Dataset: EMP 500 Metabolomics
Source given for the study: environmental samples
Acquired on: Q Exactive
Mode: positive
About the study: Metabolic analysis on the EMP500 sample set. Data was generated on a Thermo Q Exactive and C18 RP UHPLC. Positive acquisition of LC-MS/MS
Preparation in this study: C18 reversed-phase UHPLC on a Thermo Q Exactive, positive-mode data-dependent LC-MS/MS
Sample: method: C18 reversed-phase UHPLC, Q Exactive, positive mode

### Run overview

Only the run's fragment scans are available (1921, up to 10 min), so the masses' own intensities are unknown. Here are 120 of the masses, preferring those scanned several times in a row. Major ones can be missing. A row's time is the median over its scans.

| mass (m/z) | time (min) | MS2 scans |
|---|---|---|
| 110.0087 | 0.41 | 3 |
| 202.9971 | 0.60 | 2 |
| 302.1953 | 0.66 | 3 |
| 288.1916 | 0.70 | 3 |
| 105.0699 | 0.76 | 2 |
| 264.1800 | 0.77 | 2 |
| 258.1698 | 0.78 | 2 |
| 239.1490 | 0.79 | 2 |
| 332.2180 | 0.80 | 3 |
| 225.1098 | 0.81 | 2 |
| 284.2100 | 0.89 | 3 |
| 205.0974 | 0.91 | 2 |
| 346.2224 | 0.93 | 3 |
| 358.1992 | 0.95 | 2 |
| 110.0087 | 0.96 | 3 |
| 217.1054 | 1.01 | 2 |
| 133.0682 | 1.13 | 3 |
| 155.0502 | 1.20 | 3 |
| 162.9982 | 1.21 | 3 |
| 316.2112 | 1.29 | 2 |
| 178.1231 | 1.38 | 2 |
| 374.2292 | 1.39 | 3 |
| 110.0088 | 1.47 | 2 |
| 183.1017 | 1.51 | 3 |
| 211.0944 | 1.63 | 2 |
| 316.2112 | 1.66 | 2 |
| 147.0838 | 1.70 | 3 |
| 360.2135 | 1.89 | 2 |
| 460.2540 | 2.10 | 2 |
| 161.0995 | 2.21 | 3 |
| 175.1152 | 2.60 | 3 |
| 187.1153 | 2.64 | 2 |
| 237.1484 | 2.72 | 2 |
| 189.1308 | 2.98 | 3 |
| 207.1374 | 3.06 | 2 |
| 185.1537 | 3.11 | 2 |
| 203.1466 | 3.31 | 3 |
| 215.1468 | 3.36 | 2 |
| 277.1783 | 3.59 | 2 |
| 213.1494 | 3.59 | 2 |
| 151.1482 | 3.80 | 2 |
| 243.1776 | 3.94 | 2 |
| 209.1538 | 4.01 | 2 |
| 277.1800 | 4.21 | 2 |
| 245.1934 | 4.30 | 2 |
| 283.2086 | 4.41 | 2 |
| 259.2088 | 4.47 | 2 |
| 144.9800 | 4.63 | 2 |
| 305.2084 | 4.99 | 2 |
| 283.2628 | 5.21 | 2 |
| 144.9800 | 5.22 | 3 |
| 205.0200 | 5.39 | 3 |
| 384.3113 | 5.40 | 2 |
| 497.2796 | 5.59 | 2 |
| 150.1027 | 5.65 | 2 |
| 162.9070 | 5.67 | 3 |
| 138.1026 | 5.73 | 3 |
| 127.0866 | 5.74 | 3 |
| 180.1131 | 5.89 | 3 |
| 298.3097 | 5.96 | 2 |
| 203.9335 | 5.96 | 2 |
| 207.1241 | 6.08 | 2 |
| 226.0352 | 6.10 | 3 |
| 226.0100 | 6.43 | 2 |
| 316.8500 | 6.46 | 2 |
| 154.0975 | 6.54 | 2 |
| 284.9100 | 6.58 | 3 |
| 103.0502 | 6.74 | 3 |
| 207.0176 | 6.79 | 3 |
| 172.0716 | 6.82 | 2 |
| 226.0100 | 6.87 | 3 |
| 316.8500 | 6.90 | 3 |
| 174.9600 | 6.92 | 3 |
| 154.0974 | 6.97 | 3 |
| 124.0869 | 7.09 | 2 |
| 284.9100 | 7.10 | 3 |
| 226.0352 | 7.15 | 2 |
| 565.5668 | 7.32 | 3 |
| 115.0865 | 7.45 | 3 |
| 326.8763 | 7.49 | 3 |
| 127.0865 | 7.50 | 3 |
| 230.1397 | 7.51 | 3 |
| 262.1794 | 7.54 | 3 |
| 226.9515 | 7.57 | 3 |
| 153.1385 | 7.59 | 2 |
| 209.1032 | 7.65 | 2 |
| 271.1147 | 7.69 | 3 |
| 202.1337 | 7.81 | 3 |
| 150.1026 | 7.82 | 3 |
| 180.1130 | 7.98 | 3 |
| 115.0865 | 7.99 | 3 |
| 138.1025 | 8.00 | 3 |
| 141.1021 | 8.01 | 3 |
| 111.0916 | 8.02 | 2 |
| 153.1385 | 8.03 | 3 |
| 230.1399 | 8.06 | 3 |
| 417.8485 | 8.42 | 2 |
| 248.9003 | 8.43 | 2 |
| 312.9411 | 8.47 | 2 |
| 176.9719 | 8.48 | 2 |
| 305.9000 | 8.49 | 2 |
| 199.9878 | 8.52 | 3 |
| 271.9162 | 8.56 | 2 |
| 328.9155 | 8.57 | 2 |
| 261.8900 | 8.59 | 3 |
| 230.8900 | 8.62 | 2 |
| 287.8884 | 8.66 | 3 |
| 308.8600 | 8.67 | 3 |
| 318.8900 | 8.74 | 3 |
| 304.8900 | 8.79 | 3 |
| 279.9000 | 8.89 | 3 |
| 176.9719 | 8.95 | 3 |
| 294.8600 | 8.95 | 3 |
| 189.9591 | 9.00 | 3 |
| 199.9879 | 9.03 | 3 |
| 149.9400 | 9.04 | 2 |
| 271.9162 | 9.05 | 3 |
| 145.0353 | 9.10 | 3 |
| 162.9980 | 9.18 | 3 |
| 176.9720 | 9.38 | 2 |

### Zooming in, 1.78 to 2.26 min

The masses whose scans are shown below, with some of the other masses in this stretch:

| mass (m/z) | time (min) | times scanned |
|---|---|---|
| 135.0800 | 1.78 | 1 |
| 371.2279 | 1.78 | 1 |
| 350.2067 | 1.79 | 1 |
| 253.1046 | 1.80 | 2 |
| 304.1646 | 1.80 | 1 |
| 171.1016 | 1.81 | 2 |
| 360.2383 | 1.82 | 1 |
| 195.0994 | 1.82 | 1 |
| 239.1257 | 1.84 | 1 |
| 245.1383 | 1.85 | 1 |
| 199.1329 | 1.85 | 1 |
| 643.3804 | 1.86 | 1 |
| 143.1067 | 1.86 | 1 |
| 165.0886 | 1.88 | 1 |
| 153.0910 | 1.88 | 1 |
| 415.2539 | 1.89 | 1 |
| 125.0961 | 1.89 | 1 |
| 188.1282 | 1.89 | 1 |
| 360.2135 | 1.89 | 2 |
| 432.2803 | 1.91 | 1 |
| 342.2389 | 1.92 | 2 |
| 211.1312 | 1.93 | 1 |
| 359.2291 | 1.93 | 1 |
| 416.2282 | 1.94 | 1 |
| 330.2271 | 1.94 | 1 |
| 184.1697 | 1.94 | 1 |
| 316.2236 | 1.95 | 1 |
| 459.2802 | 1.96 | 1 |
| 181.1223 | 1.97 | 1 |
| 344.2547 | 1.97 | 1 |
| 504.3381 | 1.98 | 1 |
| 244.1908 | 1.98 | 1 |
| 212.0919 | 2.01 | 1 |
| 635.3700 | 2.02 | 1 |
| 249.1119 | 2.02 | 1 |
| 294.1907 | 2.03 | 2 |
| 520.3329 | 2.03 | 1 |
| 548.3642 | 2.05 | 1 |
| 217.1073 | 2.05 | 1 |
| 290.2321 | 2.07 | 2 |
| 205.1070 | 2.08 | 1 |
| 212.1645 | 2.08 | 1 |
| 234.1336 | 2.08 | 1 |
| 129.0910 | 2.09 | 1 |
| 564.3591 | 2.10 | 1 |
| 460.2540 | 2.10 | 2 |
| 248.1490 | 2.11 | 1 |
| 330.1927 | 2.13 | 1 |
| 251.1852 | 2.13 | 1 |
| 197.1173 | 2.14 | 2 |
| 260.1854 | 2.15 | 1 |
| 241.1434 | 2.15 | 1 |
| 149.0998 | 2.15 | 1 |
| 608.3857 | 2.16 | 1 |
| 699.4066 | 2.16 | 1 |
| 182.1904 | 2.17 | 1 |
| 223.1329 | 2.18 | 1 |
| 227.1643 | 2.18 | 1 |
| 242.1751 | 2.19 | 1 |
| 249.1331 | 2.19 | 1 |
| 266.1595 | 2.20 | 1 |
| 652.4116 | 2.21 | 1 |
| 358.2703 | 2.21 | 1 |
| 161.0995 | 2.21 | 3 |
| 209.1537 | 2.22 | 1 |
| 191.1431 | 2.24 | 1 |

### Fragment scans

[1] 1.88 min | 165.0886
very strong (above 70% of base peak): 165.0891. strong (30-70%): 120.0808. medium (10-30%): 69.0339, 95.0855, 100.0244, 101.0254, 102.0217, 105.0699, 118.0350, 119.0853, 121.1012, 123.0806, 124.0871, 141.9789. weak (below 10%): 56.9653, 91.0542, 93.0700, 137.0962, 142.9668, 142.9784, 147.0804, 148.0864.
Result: Fragments with one fitting formula: 148.0864 C8H10N3+, 120.0808 C8H10N+, 95.0855 C7H11+, 93.0700 C7H9+, 91.0542 C7H7+, 69.0339 C4H5O+.

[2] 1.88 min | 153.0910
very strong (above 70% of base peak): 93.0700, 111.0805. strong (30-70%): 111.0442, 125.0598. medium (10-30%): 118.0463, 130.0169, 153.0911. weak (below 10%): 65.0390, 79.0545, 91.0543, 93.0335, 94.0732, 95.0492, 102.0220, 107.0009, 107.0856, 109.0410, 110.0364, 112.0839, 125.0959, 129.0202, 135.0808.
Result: Composition C9H13O2+; not identified further.
Peak assignments:
  153.0911 precursor
  125.0959 C8H13O+ (loss of CO)
  125.0598 C7H9O2+ (loss of C2H4)
  111.0805 C7H11O+ (loss of C2H2O)
  111.0442 C6H7O2+ (loss of C3H6)
  107.0856 C8H11+ (loss of CH2O2)
  95.0492 C6H7O+ (loss of C3H6O)
  93.0700 C7H9+ (loss of C2H4O2)
  93.0335 C6H5O+ (loss of C3H8O)
  91.0543 C7H7+ (loss of C2H6O2)
  65.0390 C5H5+ (loss of C4H8O2)

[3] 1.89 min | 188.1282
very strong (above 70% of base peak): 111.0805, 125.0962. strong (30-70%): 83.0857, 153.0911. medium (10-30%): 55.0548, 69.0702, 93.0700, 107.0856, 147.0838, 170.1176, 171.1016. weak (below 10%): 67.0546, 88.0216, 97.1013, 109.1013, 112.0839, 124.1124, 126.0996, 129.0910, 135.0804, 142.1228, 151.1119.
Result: Composition C9H18NO3+; not identified further. Class: Lactones.
Peak assignments:
  171.1016 C9H15O3+ (loss of NH3)
  170.1176 C9H16NO2+ (loss of H2O)
  153.0911 C9H13O2+ (loss of H2O + NH3)
  135.0804 C9H11O+ (loss of 2 H2O + NH3)
  125.0962 C8H13O+ (loss of CH5NO2)
  111.0805 C7H11O+ (loss of C2H7NO2)
  109.1013 C8H13+ (loss of CH5NO3)
  107.0856 C8H11+
  97.1013 C7H13+ (loss of C2H5NO3)
  93.0700 C7H9+
  83.0857 C6H11+ (loss of C3H7NO3)
  69.0702 C5H9+ (loss of C4H9NO3)
  55.0548 C4H7+ (loss of C5H11NO3)

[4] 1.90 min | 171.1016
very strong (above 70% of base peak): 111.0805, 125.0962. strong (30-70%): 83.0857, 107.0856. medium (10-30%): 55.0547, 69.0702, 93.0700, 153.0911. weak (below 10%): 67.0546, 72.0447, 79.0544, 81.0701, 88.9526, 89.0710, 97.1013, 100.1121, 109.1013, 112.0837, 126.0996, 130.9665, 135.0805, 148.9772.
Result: Composition C9H15O3+; not identified further.
Peak assignments:
  153.0911 C9H13O2+ (loss of H2O)
  125.0962 C8H13O+ (loss of CH2O2)
  111.0805 C7H11O+ (loss of C2H4O2)
  107.0856 C8H11+ (loss of CH2O2 + H2O)
  97.1013 C7H13+ (loss of C2H2O3)
  93.0700 C7H9+ (loss of C2H6O3)
  83.0857 C6H11+ (loss of C3H4O3)
  69.0702 C5H9+ (loss of C4H6O3)
  55.0547 C4H7+ (loss of C5H8O3)

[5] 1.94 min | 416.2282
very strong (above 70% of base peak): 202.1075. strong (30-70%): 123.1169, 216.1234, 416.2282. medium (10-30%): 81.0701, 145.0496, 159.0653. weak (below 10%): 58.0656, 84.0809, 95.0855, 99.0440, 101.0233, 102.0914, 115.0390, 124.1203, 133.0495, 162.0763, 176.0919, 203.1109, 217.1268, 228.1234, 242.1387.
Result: Likely formula C20H33NO8 ([M+H]+, ion C20H34NO8+).
Peak assignments:
  416.2282 precursor
  216.1234 C10H18NO4+
  202.1075 C9H16NO4+
  162.0763 C6H12NO4+
  159.0653 C7H11O4+
  145.0496 C6H9O4+
  123.1169 C9H15+
  115.0390 C5H7O3+
  102.0914 C5H12NO+
  99.0440 C5H7O2+
  84.0809 C5H10N+
  81.0701 C6H9+

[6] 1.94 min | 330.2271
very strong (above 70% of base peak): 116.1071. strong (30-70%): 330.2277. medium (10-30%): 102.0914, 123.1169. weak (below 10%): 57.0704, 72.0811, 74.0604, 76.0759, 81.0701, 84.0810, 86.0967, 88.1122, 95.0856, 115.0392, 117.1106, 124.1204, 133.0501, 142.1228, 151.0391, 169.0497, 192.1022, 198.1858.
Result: Likely formula C17H31NO5 ([M+H]+, ion C17H32NO5+). Class: Fatty Acyls.
Candidates for C17H31NO5 [M+H]+, with the chance of each:
  COCCN1C(C)(C)CC(OC(=O)CCCC(=O)O)CC1(C)C (in silico) (0.09)
  COCCN1C(C)(C)CC(OC(=O)CCC(=O)OC)CC1(C)C (in silico) (0.06)
  other (0.85)
Peak assignments:
  330.2277 precursor
  123.1169 C9H15+
  116.1071 C6H14NO+
  115.0392 C5H7O3+
  102.0914 C5H12NO+
  84.0810 C5H10N+
  81.0701 C6H9+
  76.0759 C3H10NO+

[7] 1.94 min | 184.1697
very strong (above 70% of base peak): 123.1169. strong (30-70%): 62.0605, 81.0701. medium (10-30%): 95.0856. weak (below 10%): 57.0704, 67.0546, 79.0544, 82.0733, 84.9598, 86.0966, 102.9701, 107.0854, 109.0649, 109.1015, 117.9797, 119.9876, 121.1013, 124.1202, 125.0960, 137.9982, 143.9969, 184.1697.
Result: Composition C11H22NO+; not identified further.
Peak assignments:
  184.1697 precursor
  123.1169 C9H15+ (loss of C2H7NO)
  95.0856 C7H11+ (loss of C4H11NO)
  81.0701 C6H9+ (loss of C5H13NO)
  67.0546 C5H7+ (loss of C6H15NO)
  62.0605 C2H8NO+ (loss of C9H14)
  57.0704 C4H9+ (loss of C7H13NO)

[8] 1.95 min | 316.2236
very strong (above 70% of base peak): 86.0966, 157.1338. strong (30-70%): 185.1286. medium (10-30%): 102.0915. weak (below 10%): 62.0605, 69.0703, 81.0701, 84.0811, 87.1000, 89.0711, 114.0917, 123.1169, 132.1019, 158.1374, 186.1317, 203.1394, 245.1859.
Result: Likely formula C15H29N3O4 ([M+H]+, ion C15H30N3O4+).
Candidates for C15H29N3O4 [M+H]+, with the chance of each:
  Ala-Ile-Ile, CCC(C)C(NC(=O)C(NC(=O)C(C)N)C(C)CC)C(=O)O (0.08)
  Ala-Ile-Leu, CCC(C)C(NC(=O)C(C)N)C(=O)NC(CC(C)C)C(=O)O (0.06)
  Ala-Leu-Ile, CCC(C)C(NC(=O)C(CC(C)C)NC(=O)C(C)N)C(=O)O (0.05)
  Ala-Leu-Leu, CC(C)CC(NC(=O)C(CC(C)C)NC(=O)C(C)N)C(=O)O (0.03)
  other (0.78)
Peak assignments:
  203.1394 C9H19N2O3+ (loss of C6H11NO)
  185.1286 C9H17N2O2+ (loss of C6H13NO2)
  157.1338 C8H17N2O+ (loss of C7H13NO3)
  132.1019 C6H14NO2+ (loss of C9H16N2O2)
  123.1169 C9H15+ (loss of C6H15N3O4)
  102.0915 C5H12NO+
  86.0966 C5H12N+

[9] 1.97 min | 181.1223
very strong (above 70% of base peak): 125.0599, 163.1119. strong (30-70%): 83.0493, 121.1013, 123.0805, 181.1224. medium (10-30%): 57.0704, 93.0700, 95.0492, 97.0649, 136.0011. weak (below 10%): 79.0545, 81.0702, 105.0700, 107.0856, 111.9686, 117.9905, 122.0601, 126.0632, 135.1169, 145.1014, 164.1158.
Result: Composition C11H17O2+; not identified further.
Peak assignments:
  181.1224 precursor
  163.1119 C11H15O+ (loss of H2O)
  145.1014 C11H13+ (loss of 2 H2O)
  135.1169 C10H15+ (loss of CH2O2)
  125.0599 C7H9O2+ (loss of C4H8)
  123.0805 C8H11O+ (loss of C3H6O)
  121.1013 C9H13+ (loss of C2H4O2)
  107.0856 C8H11+ (loss of C3H6O2)
  97.0649 C6H9O+ (loss of C5H8O)
  95.0492 C6H7O+ (loss of C5H10O)
  93.0700 C7H9+ (loss of C4H8O2)
  83.0493 C5H7O+ (loss of C6H10O)
  79.0545 C6H7+ (loss of C5H10O2)
  57.0704 C4H9+ (loss of C7H8O2)

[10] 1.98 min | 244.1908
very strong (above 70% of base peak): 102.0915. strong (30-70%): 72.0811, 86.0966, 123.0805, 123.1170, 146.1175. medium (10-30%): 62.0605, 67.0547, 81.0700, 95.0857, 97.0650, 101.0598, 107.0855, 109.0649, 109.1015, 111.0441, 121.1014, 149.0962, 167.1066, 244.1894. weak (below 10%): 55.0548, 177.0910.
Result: Composition C13H26NO3+; not identified further.
Peak assignments:
  244.1894 precursor
  167.1066 C10H15O2+
  149.0962 C10H13O+
  146.1175 C7H16NO2+ (loss of C6H10O)
  123.1170 C9H15+ (loss of C4H11NO3)
  123.0805 C8H11O+
  121.1014 C9H13+
  111.0441 C6H7O2+
  109.1015 C8H13+ (loss of C5H13NO3)
  109.0649 C7H9O+
  107.0855 C8H11+
  102.0915 C5H12NO+ (loss of C8H14O2)
  101.0598 C5H9O2+ (loss of C8H17NO)
  97.0650 C6H9O+ (loss of C7H17NO2)
  95.0857 C7H11+ (loss of C6H15NO3)
  86.0966 C5H12N+ (loss of C8H14O3)
  81.0700 C6H9+ (loss of C7H17NO3)
  72.0811 C4H10N+ (loss of C9H16O3)
  67.0547 C5H7+ (loss of C8H19NO3)
  62.0605 C2H8NO+ (loss of C11H18O2)
  55.0548 C4H7+ (loss of C9H19NO3)

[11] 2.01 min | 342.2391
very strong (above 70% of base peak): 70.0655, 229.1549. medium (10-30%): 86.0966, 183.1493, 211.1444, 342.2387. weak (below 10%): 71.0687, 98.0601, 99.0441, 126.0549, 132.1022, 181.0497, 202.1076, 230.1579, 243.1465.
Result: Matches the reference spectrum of diprotin A. Formula C17H31N3O4, ion [M+H]+, structure CCC(C)C(N)C(=O)N1CCCC1C(=O)NC(C(=O)O)C(C)CC. Isomers are not excluded. Class: Organic acids and derivatives > Carboxylic acids and derivatives.
Peak assignments:
  342.2387 precursor
  229.1549 C11H21N2O3+ (loss of C6H11NO)
  211.1444 C11H19N2O2+ (loss of C6H13NO2)
  183.1493 C10H19N2O+ (loss of C7H13NO3)
  132.1022 C6H14NO2+
  126.0549 C6H8NO2+
  98.0601 C5H8NO+
  86.0966 C5H12N+
  70.0655 C4H8N+

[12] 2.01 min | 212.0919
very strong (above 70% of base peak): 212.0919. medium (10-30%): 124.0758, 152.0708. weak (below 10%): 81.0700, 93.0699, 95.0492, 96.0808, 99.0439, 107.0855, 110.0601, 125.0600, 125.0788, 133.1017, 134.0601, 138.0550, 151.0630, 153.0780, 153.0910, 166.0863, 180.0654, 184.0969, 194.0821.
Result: Likely formula C10H13NO4 ([M+H]+, ion C10H14NO4+).
Peak assignments:
  212.0919 precursor
  184.0969 C9H14NO3+ (loss of CO)
  180.0654 C9H10NO3+ (loss of CH4O)
  153.0910 C9H13O2+ (loss of CHNO2)
  152.0708 C8H10NO2+ (loss of C2H4O2)
  151.0630 C8H9NO2+•
  138.0550 C7H8NO2+ (loss of C3H6O2)
  124.0758 C7H10NO+ (loss of C3H4O3)
  110.0601 C6H8NO+ (loss of C4H6O3)
  107.0855 C8H11+ (loss of C2H3NO4)
  99.0439 C5H7O2+ (loss of C5H7NO2)
  95.0492 C6H7O+ (loss of C4H7NO3)

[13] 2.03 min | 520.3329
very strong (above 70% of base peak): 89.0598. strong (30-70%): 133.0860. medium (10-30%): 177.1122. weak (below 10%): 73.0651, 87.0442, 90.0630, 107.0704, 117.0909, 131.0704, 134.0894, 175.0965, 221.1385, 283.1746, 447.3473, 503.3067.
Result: Putatively undecaethylene glycol (C22H46O12, [M+NH4]+): OCCOCCOCCOCCOCCOCCOCCOCCOCCOCCOCCO A positional isomer or stereoisomer could give the same spectrum. Class: Organooxygen compounds.
Peak assignments:
  503.3067 C22H47O12+ (loss of NH3)
  221.1385 C10H21O5+ (*CCOCCOCCOCCOCCO)
  177.1122 C8H17O4+ (*CCOCCOCCOCCO)
  175.0965 C8H15O4+
  133.0860 C6H13O3+ (*CCOCCOCCO)
  131.0704 C6H11O3+
  89.0598 C4H9O2+ (*CCOCCO)
  87.0442 C4H7O2+
  73.0651 C4H9O+

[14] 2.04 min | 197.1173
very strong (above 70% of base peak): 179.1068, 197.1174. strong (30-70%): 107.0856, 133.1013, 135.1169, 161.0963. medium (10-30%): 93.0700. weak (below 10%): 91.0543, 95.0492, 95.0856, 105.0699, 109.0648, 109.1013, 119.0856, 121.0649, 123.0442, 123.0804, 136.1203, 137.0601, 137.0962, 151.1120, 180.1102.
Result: Neutral formula C11H16O3 ([M+H]+); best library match Loliolide, SMILES CC1(C)CC(O)CC2(C)OC(=O)C=C12. Class: Organoheterocyclic compounds > Benzofurans.
Peak assignments:
  197.1174 precursor
  179.1068 C11H15O2+ (loss of H2O)
  161.0963 C11H13O+ (loss of 2 H2O)
  151.1120 C10H15O+ (loss of CH2O2)
  137.0962 C9H13O+ (loss of C2H4O2)
  137.0601 C8H9O2+ (loss of C3H8O)
  135.1169 C10H15+ (loss of CH2O3)
  133.1013 C10H13+ (loss of CH2O2 + H2O)
  123.0804 C8H11O+ (loss of C3H6O2)
  123.0442 C7H7O2+ (loss of C4H10O)
  121.0649 C8H9O+ (loss of C3H8O2)
  119.0856 C9H11+ (loss of C2H6O3)
  109.1013 C8H13+ (loss of C3H4O3)
  109.0648 C7H9O+ (loss of C4H8O2)
  107.0856 C8H11+ (loss of C3H6O3)
  105.0699 C8H9+ (loss of C3H8O3)
  95.0856 C7H11+ (loss of C4H6O3)
  95.0492 C6H7O+ (loss of C5H10O2)
  93.0700 C7H9+ (loss of C4H8O3)
  91.0543 C7H7+ (loss of C4H10O3)

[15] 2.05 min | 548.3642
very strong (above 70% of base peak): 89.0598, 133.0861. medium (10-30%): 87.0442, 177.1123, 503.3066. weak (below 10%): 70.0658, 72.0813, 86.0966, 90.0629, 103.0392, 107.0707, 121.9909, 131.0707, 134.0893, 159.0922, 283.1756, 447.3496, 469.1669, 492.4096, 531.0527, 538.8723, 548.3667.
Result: Likely formula C24H50O12 ([M+NH4]+, ion C24H54NO12+). Class: Organooxygen compounds.
Candidates for C24H50O12 [M+NH4]+, with the chance of each:
  CCOCCOCCOCCOCCOCCOCCOCCOCCOCCOCCOCCO (in silico) (0.13)
  other (0.87)
Peak assignments:
  548.3667 precursor
  503.3066 C22H47O12+ (loss of C2H7N)
  177.1123 C8H17O4+
  133.0861 C6H13O3+
  131.0707 C6H11O3+
  103.0392 C4H7O3+
  89.0598 C4H9O2+
  87.0442 C4H7O2+

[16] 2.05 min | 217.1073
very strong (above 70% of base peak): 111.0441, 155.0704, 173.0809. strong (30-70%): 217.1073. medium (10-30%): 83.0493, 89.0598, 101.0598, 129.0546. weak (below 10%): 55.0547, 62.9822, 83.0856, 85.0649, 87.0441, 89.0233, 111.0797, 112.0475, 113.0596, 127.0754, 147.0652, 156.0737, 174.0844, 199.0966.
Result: Composition C10H17O5+; not identified further.
Peak assignments:
  217.1073 precursor
  199.0966 C10H15O4+ (loss of H2O)
  173.0809 C8H13O4+ (loss of C2H4O)
  155.0704 C8H11O3+ (loss of C2H6O2)
  129.0546 C6H9O3+ (loss of C4H8O2)
  127.0754 C7H11O2+ (loss of C3H6O3)
  111.0441 C6H7O2+ (loss of C4H10O3)
  101.0598 C5H9O2+ (loss of C5H8O3)
  89.0598 C4H9O2+ (loss of C6H8O3)
  83.0493 C5H7O+ (loss of C5H10O4)
  55.0547 C4H7+ (loss of C6H10O5)

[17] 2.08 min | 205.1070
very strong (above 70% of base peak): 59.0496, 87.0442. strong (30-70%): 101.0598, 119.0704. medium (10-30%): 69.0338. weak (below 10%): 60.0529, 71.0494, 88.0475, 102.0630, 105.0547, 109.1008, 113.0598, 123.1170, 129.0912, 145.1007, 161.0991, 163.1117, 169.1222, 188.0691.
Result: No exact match. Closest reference: Ethylene glycol diglycidyl ether, C(COCC1CO1)OCC1CO1 ([M+H]+ 175.0965), shifted by +30.0106 (+CH2O). That gives C9H16O5 ([M+H]+). The scaffold is a hypothesis.
Peak assignments:
  119.0704 C5H11O3+ (loss of C4H6O2)
  113.0598 C6H9O2+ (loss of C3H8O3)
  105.0547 C4H9O3+ (loss of C5H8O2)
  101.0598 C5H9O2+ (loss of C4H8O3)
  87.0442 C4H7O2+ (loss of C5H10O3)
  71.0494 C4H7O+ (loss of C5H10O4)
  59.0496 C3H7O+ (loss of C6H10O4)

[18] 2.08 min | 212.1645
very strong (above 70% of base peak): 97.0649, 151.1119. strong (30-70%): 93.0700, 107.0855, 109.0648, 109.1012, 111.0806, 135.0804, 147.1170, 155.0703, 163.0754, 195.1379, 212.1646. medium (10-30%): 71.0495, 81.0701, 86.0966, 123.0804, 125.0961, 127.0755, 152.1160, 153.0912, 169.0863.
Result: Composition C12H22NO2+; not identified further.
Peak assignments:
  212.1646 precursor
  195.1379 C12H19O2+ (loss of NH3)
  153.0912 C9H13O2+ (loss of C3H9N)
  151.1119 C10H15O+ (loss of C2H7NO)
  147.1170 C11H15+
  135.0804 C9H11O+
  127.0755 C7H11O2+ (loss of C5H11N)
  125.0961 C8H13O+ (loss of C4H9NO)
  123.0804 C8H11O+ (loss of C4H11NO)
  111.0806 C7H11O+ (loss of C5H11NO)
  109.1012 C8H13+ (loss of C4H9NO2)
  109.0648 C7H9O+ (loss of C5H13NO)
  107.0855 C8H11+ (loss of C4H11NO2)
  97.0649 C6H9O+ (loss of C6H13NO)
  93.0700 C7H9+ (loss of C5H13NO2)
  81.0701 C6H9+ (loss of C6H13NO2)
  71.0495 C4H7O+ (loss of C8H15NO)

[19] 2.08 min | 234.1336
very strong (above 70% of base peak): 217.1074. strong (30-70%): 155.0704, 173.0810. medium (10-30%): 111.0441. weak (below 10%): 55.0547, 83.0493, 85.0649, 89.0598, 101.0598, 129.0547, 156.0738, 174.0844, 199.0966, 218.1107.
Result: Composition C10H20NO5+; not identified further.
Peak assignments:
  217.1074 C10H17O5+ (loss of NH3)
  199.0966 C10H15O4+ (loss of H2O + NH3)
  173.0810 C8H13O4+ (loss of C2H7NO)
  155.0704 C8H11O3+
  129.0547 C6H9O3+ (loss of C4H11NO2)
  111.0441 C6H7O2+
  101.0598 C5H9O2+ (loss of C5H11NO3)
  89.0598 C4H9O2+ (loss of C6H11NO3)

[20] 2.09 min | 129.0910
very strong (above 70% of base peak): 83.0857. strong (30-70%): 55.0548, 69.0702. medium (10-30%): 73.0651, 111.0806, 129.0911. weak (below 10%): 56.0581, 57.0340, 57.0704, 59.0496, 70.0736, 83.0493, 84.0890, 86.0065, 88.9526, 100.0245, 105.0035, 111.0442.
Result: Likely formula C7H12O2 ([M+H]+, ion C7H13O2+). Class: Lactones.
Candidates for C7H12O2 [M+H]+, with the chance of each:
  CCC1CCCC(=O)O1 (0.04)
  4-butan-2-yloxetan-2-one, CCC(C)C1CC(=O)O1 (0.04)
  CC1CCC(=O)OC1C (0.04)
  other (0.88)
Peak assignments:
  129.0911 precursor
  111.0806 C7H11O+ (loss of H2O)
  83.0857 C6H11+ (loss of CH2O2)
  73.0651 C4H9O+ (loss of C3H4O)
  69.0702 C5H9+ (loss of C2H4O2)
  55.0548 C4H7+ (loss of C3H6O2)

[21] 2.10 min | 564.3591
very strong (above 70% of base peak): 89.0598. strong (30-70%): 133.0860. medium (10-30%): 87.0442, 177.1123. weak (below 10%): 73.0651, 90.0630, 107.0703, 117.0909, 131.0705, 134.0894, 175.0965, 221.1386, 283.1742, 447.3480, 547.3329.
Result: Level 2: dodecaethylene glycol | C24H50O13 | [M+NH4]+ | C(COCCOCCOCCOCCOCCOCCOCCO)OCCOCCOCCOCCO Stereochemistry is not determined. (Organic oxygen compounds / Organooxygen compounds).
Peak assignments:
  547.3329 C24H51O13+ (loss of NH3)
  221.1386 C10H21O5+ (*CCOCCOCCOCCOCCO)
  177.1123 C8H17O4+ (*CCOCCOCCOCCO)
  175.0965 C8H15O4+
  133.0860 C6H13O3+ (*CCOCCOCCO)
  131.0705 C6H11O3+
  117.0909 C6H13O2+
  89.0598 C4H9O2+ (*CCOCCO)
  87.0442 C4H7O2+
  73.0651 C4H9O+

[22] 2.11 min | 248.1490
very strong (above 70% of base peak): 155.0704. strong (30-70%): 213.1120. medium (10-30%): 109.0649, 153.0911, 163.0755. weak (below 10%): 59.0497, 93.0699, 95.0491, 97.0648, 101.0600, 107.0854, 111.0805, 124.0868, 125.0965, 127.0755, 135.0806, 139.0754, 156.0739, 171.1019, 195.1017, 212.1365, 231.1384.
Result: Likely formula C11H18O5 ([M+NH4]+, ion C11H22NO5+).
Peak assignments:
  213.1120 C11H17O4+ (loss of H2O + NH3)
  195.1017 C11H15O3+ (loss of 2 H2O + NH3)
  171.1019 C9H15O3+ (loss of C2H7NO2)
  163.0755 C10H11O2+
  155.0704 C8H11O3+
  153.0911 C9H13O2+
  135.0806 C9H11O+
  127.0755 C7H11O2+ (loss of C4H11NO3)
  125.0965 C8H13O+ (loss of C3H9NO4)
  111.0805 C7H11O+ (loss of C4H11NO4)
  109.0649 C7H9O+
  93.0699 C7H9+

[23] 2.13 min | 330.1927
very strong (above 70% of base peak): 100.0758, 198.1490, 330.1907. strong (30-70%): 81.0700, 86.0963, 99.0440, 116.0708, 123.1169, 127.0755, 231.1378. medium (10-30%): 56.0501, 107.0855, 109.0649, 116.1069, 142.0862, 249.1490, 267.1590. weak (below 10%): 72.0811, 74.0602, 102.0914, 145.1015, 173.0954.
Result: Composition C16H28NO6+; not identified further.
Peak assignments:
  330.1907 precursor
  267.1590 C15H23O4+ (loss of CH5NO2)
  249.1490 C15H21O3+
  231.1378 C15H19O2+
  198.1490 C11H20NO2+ (loss of C5H8O4)
  173.0954 C12H13O+
  145.1015 C11H13+
  142.0862 C7H12NO2+ (loss of C9H16O4)
  127.0755 C7H11O2+
  123.1169 C9H15+
  116.1069 C6H14NO+
  116.0708 C5H10NO2+
  109.0649 C7H9O+
  107.0855 C8H11+
  102.0914 C5H12NO+
  100.0758 C5H10NO+
  99.0440 C5H7O2+
  86.0963 C5H12N+
  81.0700 C6H9+
  74.0602 C3H8NO+
  72.0811 C4H10N+
  56.0501 C3H6N+

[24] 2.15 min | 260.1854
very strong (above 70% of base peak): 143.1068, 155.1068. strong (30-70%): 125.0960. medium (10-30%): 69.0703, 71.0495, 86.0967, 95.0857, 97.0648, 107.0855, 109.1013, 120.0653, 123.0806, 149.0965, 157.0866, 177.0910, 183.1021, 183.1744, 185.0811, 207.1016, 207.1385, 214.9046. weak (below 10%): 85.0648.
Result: Composition C13H26NO4+; not identified further.
Peak assignments:
  207.1385 C13H19O2+ (loss of 2 H2O + NH3)
  183.1744 C12H23O+ (loss of CH3NO3)
  183.1021 C10H15O3+
  157.0866 C8H13O3+ (loss of C5H13NO)
  155.1068 C9H15O2+ (loss of C4H11NO2)
  149.0965 C10H13O+
  143.1068 C8H15O2+ (loss of C5H11NO2)
  125.0960 C8H13O+ (loss of C5H13NO3)
  123.0806 C8H11O+
  109.1013 C8H13+ (loss of C5H13NO4)
  107.0855 C8H11+
  97.0648 C6H9O+ (loss of C7H17NO3)
  95.0857 C7H11+ (loss of C6H15NO4)
  85.0648 C5H9O+ (loss of C8H17NO3)
  71.0495 C4H7O+ (loss of C9H19NO3)
  69.0703 C5H9+ (loss of C8H17NO4)

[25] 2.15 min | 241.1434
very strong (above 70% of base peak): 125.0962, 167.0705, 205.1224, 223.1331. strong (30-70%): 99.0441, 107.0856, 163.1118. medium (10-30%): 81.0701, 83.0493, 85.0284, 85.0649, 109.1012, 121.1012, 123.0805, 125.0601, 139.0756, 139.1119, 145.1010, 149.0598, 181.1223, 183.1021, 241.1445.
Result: Likely formula C13H20O4 ([M+H]+, ion C13H21O4+).
Peak assignments:
  241.1445 precursor
  223.1331 C13H19O3+ (loss of H2O)
  205.1224 C13H17O2+ (loss of 2 H2O)
  183.1021 C10H15O3+ (loss of C3H6O)
  181.1223 C11H17O2+ (loss of C2H4O2)
  167.0705 C9H11O3+ (loss of C4H10O)
  163.1118 C11H15O+ (loss of C2H6O3)
  145.1010 C11H13+
  139.1119 C9H15O+ (loss of C4H6O3)
  139.0756 C8H11O2+ (loss of C5H10O2)
  125.0962 C8H13O+ (loss of C5H8O3)
  125.0601 C7H9O2+ (loss of C6H12O2)
  123.0805 C8H11O+ (loss of C5H10O3)
  121.1012 C9H13+ (loss of C4H8O4)
  109.1012 C8H13+ (loss of C5H8O4)
  107.0856 C8H11+ (loss of C5H10O4)
  99.0441 C5H7O2+ (loss of C8H14O2)
  85.0649 C5H9O+ (loss of C8H12O3)
  85.0284 C4H5O2+ (loss of C9H16O2)
  83.0493 C5H7O+ (loss of C8H14O3)
  81.0701 C6H9+ (loss of C7H12O4)

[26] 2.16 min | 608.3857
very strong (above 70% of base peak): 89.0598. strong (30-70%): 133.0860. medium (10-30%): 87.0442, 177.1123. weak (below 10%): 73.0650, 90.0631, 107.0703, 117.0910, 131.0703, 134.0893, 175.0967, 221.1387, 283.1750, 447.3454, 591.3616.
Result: Formula C26H54O14, ion [M+NH4]+. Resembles HO-PEG13-OH (OCCOCCOCCOCCOCCOCCOCCOCCOCCOCCOCCOCCOCCO) but not peak for peak; possibly an isomer.
Peak assignments:
  221.1387 C10H21O5+
  177.1123 C8H17O4+
  133.0860 C6H13O3+
  117.0910 C6H13O2+
  89.0598 C4H9O2+
  87.0442 C4H7O2+
  73.0650 C4H9O+

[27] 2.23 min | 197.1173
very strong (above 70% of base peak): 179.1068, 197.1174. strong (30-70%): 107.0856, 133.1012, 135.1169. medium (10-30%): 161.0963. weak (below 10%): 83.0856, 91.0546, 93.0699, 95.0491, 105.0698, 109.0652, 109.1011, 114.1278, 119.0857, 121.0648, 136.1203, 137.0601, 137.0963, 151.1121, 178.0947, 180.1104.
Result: Neutral formula C11H16O3 ([M+H]+); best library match Loliolide, SMILES CC1(C)CC(O)CC2(C)OC(=O)C=C12. Stereochemistry is not determined. Belongs to Organoheterocyclic compounds > Benzofurans.
Peak assignments:
  197.1174 precursor
  179.1068 C11H15O2+ (loss of H2O)
  161.0963 C11H13O+ (loss of 2 H2O)
  151.1121 C10H15O+ (loss of CH2O2)
  137.0963 C9H13O+ (loss of C2H4O2)
  137.0601 C8H9O2+ (loss of C3H8O)
  135.1169 C10H15+ (loss of CH2O3)
  133.1012 C10H13+ (loss of CH2O2 + H2O)
  121.0648 C8H9O+ (loss of C3H8O2)
  119.0857 C9H11+ (loss of C2H6O3)
  109.1011 C8H13+ (loss of C3H4O3)
  109.0652 C7H9O+ (loss of C4H8O2)
  107.0856 C8H11+ (loss of C3H6O3)
  105.0698 C8H9+ (loss of C3H8O3)
  95.0491 C6H7O+ (loss of C5H10O2)
  93.0699 C7H9+ (loss of C4H8O3)
  91.0546 C7H7+ (loss of C4H10O3)

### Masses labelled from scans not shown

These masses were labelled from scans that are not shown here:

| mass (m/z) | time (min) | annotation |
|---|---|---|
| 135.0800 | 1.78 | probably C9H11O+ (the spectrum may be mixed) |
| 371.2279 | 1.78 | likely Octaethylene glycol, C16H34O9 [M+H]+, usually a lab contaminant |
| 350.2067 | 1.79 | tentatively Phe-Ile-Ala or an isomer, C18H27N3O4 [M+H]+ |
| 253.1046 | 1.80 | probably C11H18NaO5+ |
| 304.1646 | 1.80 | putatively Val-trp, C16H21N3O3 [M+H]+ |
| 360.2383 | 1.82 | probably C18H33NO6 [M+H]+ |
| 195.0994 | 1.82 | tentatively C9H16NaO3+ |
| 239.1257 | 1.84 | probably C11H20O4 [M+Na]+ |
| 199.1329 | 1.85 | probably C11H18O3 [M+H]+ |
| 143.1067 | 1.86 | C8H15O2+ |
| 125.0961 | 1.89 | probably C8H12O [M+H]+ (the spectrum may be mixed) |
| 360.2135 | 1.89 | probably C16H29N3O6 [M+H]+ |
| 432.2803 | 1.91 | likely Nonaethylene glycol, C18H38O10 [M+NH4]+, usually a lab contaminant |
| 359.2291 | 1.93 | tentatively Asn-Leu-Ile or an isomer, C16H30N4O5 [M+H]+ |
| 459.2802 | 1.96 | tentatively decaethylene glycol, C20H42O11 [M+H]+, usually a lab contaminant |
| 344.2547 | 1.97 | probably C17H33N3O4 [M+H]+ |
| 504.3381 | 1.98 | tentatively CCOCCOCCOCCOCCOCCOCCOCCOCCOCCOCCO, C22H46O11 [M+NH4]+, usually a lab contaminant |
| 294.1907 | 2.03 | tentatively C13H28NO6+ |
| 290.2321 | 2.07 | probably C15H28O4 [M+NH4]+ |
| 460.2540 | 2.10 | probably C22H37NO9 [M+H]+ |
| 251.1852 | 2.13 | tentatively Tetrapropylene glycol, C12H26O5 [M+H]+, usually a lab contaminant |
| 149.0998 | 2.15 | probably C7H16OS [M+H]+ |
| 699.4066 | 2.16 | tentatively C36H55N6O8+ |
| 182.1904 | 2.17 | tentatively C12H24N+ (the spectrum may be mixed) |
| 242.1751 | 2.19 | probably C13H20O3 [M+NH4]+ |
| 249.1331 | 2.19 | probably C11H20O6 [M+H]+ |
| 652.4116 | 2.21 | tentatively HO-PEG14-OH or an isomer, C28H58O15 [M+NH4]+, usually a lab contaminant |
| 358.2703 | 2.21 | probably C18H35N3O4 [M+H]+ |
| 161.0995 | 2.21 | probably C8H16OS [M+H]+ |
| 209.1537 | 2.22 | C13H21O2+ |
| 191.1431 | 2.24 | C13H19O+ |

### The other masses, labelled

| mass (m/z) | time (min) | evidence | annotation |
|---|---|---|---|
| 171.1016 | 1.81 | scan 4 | C9H15O3+ |
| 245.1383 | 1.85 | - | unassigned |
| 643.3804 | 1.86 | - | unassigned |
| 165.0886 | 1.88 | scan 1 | unassigned |
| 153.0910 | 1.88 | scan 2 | C9H13O2+ |
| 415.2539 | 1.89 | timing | probably [M+H]+ of the molecule that gives 432.2803 (likely Nonaethylene glycol), usually a lab contaminant |
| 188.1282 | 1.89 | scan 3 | C9H18NO3+ |
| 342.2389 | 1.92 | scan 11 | putatively diprotin A or an isomer, C17H31N3O4 [M+H]+ |
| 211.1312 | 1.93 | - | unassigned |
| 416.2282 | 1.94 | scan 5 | probably C20H33NO8 [M+H]+ |
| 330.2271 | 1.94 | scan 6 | probably C17H31NO5 [M+H]+ |
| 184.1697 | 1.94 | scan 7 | C11H22NO+ |
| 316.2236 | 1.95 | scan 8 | probably C15H29N3O4 [M+H]+ |
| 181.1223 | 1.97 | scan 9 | C11H17O2+ |
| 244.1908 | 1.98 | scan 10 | C13H26NO3+ |
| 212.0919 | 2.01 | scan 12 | probably C10H13NO4 [M+H]+ |
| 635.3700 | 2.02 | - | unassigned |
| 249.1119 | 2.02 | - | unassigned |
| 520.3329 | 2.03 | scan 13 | putatively undecaethylene glycol, C22H46O12 [M+NH4]+, usually a lab contaminant |
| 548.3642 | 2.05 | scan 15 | probably C24H50O12 [M+NH4]+, in a PEG-type series, so probably a contaminant |
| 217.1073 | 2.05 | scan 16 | C10H17O5+ |
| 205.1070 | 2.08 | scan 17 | probably C9H16O5 [M+H]+ |
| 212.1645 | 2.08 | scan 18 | C12H22NO2+ |
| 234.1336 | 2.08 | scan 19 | C10H20NO5+ |
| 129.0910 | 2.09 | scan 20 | probably C7H12O2 [M+H]+ |
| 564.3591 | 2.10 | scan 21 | putatively dodecaethylene glycol, C24H50O13 [M+NH4]+, usually a lab contaminant |
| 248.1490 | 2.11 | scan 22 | probably C11H18O5 [M+NH4]+ |
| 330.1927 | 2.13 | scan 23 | C16H28NO6+ |
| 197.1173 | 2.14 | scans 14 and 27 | putatively Loliolide, C11H16O3 [M+H]+ |
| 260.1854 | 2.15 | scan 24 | C13H26NO4+ |
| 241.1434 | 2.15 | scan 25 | probably C13H20O4 [M+H]+ |
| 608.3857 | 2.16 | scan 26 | tentatively HO-PEG13-OH or an isomer, C26H54O14 [M+NH4]+, usually a lab contaminant |
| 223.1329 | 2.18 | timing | probably [M+H-H2O]+ of the molecule that gives 241.1434 (C13H20O4) |
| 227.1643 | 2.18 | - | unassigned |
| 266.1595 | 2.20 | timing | probably [M+NH4]+ of the molecule that gives 249.1331 (C11H20O6) |

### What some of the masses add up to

- At 1.91 min, 2 masses probably come from one molecule, likely Nonaethylene glycol (C18H38O10), usually a lab contaminant: 432.2803 [M+NH4]+ and 415.2539 [M+H]+.
- At 2.15 min, 2 masses probably come from one molecule, C13H20O4: 241.1434 [M+H]+ and 223.1329 [M+H-H2O]+.
- At 2.19 min, 2 masses probably come from one molecule, C11H20O6: 249.1331 [M+H]+ and 266.1595 [M+NH4]+.